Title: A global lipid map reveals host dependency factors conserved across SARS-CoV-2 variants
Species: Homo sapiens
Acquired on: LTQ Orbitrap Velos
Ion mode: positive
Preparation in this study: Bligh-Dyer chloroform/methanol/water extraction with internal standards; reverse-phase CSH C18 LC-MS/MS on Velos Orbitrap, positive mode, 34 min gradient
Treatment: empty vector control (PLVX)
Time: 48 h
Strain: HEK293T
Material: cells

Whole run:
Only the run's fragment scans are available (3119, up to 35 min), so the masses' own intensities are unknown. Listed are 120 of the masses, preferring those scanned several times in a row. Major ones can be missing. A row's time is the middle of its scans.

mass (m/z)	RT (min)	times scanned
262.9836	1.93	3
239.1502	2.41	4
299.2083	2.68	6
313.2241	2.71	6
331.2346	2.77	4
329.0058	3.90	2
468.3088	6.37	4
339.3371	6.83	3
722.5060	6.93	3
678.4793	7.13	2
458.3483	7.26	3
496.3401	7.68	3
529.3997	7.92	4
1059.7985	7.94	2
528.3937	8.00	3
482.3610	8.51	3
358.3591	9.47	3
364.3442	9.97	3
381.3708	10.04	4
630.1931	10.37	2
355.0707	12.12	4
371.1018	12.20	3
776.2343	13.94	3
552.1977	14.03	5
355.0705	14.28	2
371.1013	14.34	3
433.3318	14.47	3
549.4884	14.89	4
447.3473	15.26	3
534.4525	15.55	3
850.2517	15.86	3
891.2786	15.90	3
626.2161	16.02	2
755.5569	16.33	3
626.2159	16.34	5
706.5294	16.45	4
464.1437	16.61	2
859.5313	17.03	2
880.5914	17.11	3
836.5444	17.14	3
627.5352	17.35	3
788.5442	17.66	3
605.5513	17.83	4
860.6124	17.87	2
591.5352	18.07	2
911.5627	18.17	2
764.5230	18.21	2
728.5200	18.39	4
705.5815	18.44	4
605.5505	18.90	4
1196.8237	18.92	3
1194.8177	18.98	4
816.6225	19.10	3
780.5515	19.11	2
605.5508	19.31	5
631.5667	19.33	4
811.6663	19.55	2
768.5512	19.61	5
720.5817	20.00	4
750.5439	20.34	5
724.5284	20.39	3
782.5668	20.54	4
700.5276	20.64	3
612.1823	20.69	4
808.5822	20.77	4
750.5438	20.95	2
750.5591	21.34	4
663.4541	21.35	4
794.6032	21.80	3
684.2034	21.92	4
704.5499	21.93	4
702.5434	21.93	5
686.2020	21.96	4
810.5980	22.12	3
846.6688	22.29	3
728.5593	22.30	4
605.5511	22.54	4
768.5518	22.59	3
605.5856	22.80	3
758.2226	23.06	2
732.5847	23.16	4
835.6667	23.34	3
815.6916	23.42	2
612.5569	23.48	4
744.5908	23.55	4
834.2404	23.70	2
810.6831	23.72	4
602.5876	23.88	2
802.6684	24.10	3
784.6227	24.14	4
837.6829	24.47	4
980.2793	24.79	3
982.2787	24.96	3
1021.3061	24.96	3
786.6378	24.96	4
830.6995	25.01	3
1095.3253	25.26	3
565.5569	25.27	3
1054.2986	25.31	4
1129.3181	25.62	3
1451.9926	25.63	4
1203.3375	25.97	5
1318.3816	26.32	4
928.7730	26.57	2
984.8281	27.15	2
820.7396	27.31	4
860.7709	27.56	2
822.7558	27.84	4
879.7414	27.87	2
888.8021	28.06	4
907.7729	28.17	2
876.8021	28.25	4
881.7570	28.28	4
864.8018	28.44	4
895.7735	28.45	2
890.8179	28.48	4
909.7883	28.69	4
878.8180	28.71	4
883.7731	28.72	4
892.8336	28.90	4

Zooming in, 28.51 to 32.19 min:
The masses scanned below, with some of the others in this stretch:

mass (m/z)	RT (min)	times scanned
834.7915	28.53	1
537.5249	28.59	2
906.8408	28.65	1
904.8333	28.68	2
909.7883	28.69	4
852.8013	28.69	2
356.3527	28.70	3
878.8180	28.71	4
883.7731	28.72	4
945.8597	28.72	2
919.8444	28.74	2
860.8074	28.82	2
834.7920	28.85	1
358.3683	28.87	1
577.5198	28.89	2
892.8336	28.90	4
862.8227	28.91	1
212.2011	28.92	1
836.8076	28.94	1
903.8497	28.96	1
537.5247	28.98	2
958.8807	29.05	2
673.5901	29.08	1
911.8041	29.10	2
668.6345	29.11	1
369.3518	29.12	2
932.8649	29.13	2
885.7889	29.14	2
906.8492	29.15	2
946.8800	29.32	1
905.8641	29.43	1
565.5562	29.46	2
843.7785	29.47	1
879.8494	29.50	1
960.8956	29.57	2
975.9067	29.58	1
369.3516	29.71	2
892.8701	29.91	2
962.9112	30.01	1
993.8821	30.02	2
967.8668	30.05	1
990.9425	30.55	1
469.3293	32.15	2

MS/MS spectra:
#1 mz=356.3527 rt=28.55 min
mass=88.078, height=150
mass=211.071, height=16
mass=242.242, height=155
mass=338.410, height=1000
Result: Ion formula C22H46NO2+; adduct and structure open. Much of the strong signal is not assigned to this ion.

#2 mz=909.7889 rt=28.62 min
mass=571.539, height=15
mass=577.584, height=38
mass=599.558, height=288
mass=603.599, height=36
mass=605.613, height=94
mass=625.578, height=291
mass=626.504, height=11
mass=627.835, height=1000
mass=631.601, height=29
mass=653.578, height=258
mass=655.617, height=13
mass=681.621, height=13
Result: Ion formula C57H106NaO6+; adduct and structure open. This scan alone may not settle the call.

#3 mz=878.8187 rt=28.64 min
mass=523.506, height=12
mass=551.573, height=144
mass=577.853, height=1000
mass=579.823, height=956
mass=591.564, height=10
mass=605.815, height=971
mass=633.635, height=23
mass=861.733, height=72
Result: Ion formula probably C55H108NO6+.

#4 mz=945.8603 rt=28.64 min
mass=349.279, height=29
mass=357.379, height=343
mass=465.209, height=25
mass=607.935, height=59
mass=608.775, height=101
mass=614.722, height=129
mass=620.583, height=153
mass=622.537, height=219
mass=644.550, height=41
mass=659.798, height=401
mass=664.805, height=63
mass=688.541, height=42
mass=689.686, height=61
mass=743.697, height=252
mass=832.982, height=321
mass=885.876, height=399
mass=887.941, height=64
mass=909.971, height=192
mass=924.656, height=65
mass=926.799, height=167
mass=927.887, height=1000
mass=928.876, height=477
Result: Ion formula probably C59H113N2O6+. Another ion of the same compound would help confirm this.

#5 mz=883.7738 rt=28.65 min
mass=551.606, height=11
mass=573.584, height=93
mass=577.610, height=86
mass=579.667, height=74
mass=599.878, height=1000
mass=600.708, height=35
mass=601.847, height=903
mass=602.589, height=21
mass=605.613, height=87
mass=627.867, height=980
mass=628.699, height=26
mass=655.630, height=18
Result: Ion formula C55H104NaO6+; adduct and structure open. This scan alone may not settle the call. Much of the strong signal is not assigned to this ion.

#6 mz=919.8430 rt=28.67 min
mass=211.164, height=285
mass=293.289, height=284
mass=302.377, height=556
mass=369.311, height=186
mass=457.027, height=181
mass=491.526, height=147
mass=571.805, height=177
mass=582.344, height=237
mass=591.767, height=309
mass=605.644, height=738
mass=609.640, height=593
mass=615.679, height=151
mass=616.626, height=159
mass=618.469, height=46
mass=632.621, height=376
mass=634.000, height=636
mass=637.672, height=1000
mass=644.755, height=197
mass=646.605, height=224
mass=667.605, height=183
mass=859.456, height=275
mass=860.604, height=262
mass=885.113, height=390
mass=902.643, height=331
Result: Ion formula probably C57H111N2O6+. Another ion of the same compound would help confirm this.

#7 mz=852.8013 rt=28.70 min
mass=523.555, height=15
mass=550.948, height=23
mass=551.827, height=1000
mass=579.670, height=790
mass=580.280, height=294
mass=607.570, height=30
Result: Ion formula probably C53H106NO6+. Much of the strong signal is not assigned to this ion.

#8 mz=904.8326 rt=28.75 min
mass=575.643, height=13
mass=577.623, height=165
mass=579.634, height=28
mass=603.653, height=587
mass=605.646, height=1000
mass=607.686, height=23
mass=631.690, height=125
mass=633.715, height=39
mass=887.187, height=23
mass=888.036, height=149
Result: Ion formula C57H110NO6+; adduct and structure open. This scan alone may not settle the call.

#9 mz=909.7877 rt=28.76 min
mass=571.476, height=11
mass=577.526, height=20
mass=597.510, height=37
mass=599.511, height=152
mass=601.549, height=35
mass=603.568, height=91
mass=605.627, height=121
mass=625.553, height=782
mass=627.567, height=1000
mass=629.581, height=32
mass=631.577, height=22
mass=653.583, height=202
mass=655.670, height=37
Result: Ion formula C57H106NaO6+; adduct and structure open. This scan alone may not settle the call.

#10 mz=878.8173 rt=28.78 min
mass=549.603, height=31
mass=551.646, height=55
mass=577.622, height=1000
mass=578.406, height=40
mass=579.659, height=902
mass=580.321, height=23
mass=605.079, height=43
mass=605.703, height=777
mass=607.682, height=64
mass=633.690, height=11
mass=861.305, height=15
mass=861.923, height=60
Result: Ion formula probably C55H108NO6+.

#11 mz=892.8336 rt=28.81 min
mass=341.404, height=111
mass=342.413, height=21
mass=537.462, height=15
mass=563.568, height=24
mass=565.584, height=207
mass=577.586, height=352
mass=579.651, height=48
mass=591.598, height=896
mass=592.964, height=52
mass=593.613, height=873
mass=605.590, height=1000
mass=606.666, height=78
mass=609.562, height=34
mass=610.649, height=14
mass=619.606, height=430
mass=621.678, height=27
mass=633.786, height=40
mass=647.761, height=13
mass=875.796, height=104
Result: Ion formula probably C56H110NO6+.

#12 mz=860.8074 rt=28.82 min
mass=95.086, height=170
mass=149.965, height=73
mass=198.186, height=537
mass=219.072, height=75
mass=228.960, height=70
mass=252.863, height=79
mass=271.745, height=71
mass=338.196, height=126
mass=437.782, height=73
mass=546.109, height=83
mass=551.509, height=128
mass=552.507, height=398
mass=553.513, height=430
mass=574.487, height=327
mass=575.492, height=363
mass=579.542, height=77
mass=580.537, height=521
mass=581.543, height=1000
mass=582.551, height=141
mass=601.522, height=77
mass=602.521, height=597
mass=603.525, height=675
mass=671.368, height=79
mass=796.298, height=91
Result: Ion formula probably C55H106NO5+. This scan alone may not settle the call.

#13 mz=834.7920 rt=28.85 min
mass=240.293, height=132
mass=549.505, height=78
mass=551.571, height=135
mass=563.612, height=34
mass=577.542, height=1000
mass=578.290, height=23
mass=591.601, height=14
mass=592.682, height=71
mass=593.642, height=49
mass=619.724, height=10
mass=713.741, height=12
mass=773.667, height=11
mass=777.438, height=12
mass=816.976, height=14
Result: Ion formula probably C53H104NO5+. Confidence 0.79.

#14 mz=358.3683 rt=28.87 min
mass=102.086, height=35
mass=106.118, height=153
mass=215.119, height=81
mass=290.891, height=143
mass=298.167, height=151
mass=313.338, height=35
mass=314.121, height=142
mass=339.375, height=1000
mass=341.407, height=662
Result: Ion formula probably C22H48NO2+.

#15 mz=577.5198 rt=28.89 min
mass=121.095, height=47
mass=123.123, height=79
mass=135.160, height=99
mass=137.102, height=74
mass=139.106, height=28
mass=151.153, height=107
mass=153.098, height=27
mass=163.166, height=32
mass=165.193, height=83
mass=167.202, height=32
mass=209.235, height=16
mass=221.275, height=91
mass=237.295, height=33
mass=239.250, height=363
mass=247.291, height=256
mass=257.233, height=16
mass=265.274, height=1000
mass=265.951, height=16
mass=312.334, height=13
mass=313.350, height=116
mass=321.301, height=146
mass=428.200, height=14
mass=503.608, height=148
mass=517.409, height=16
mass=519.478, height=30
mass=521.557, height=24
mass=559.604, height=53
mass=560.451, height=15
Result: Ion formula probably C37H69O4+. This scan alone may not settle the call. Much of the strong signal is not assigned to this ion.

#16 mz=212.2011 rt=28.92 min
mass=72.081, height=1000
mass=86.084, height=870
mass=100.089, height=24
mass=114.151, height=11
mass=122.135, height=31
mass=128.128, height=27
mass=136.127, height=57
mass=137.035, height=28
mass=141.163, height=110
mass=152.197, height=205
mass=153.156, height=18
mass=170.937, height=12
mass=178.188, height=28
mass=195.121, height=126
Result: Ion formula probably C13H26NO+. Much of the strong signal is not assigned to this ion.

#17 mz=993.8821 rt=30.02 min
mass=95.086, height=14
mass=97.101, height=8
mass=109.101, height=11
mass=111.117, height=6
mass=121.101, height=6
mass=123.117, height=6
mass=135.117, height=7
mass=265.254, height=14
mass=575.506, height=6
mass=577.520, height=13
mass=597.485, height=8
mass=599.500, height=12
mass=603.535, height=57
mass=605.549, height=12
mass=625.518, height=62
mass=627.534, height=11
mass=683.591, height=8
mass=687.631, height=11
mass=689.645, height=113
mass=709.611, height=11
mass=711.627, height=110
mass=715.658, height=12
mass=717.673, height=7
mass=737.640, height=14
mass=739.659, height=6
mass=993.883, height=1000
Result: Ion formula probably C63H118NaO6+.
Assigned peaks:
993.883 = C63H118NaO6+ (precursor)
717.673 = C45H90NaO4+
715.658 = C45H88NaO4+
711.627 = C45H84NaO4+
709.611 = C45H82NaO4+
687.631 = C45H83O4+
625.518 = C39H70NaO4+
603.535 = C39H71O4+
599.500 = C37H68NaO4+
597.485 = C37H66NaO4+
577.520 = C37H69O4+
575.506 = C37H67O4+
265.254 = C18H33O+
135.117 = C10H15+
123.117 = C9H15+
121.101 = C9H13+
111.117 = C8H15+
109.101 = C8H13+
97.101 = C7H13+
95.086 = C7H11+

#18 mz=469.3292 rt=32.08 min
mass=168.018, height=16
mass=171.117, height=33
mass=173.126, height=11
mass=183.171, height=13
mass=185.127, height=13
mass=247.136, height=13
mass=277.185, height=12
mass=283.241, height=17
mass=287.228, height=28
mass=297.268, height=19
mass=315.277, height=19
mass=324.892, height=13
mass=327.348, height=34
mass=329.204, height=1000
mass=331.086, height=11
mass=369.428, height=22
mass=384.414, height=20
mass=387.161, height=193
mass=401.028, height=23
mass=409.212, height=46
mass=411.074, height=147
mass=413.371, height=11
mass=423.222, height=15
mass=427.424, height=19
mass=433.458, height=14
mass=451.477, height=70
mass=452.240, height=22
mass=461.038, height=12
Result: Ion formula probably C28H46NaO4+. This scan alone may not settle the call. Much of the strong signal is not assigned to this ion.

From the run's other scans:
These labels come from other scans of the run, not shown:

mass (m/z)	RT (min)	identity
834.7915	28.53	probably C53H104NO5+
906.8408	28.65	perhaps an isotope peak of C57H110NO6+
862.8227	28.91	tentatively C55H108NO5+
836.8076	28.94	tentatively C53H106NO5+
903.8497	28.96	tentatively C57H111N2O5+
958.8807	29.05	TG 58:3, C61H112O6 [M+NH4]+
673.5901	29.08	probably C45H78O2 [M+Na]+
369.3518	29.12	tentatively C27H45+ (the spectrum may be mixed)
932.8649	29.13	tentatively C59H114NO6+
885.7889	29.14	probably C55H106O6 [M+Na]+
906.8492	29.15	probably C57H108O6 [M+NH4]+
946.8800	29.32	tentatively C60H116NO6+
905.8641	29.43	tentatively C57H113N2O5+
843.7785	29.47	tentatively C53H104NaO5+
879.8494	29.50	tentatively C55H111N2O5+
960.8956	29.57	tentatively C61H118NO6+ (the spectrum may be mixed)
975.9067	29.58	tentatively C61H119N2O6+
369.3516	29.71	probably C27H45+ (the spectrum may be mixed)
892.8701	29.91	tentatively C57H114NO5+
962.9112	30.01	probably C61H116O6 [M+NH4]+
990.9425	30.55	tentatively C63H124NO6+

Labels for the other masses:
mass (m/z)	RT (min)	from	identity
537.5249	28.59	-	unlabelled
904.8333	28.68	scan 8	probably C57H110NO6+
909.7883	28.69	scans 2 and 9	probably C57H106NaO6+
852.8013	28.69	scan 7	tentatively C53H106NO6+ (the spectrum may be mixed)
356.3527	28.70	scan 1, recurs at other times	probably C22H46NO2+ (the spectrum may be mixed) (perhaps background, or a peak's tail)
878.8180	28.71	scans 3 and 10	tentatively C55H108NO6+
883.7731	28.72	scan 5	probably C55H104NaO6+ (the spectrum may be mixed)
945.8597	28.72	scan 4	tentatively C59H113N2O6+
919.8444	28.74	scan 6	tentatively C57H111N2O6+
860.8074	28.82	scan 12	tentatively C55H106NO5+
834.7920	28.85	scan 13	tentatively C53H104NO5+
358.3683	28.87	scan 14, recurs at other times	tentatively C22H48NO2+ (perhaps background, or a peak's tail)
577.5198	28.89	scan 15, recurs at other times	tentatively C37H69O4+ (the spectrum may be mixed) (perhaps background, or a peak's tail)
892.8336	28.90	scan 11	tentatively C56H110NO6+
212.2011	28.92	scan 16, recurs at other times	tentatively C13H26NO+ (the spectrum may be mixed) (perhaps background, or a peak's tail)
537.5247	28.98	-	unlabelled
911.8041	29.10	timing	probably [M+Na]+ of the molecule that gives 906.8492 (C57H108O6)
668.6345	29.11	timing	probably [M+NH4]+ of the molecule that gives 673.5901 (C45H78O2)
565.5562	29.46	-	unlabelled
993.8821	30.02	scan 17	tentatively C63H118NaO6+
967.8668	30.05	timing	probably [M+Na]+ of the molecule that gives 962.9112 (C61H116O6)
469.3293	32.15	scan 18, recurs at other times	tentatively C28H46NaO4+ (the spectrum may be mixed) (perhaps background, or a peak's tail)

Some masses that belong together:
- At 29.08 min, 2 masses probably come from one molecule, C45H78O2: 673.5901 [M+Na]+ and 668.6345 [M+NH4]+.
- At 29.15 min, 2 masses probably come from one molecule, C57H108O6: 906.8492 [M+NH4]+ and 911.8041 [M+Na]+.
- At 30.01 min, 2 masses probably come from one molecule, C61H116O6: 962.9112 [M+NH4]+ and 967.8668 [M+Na]+.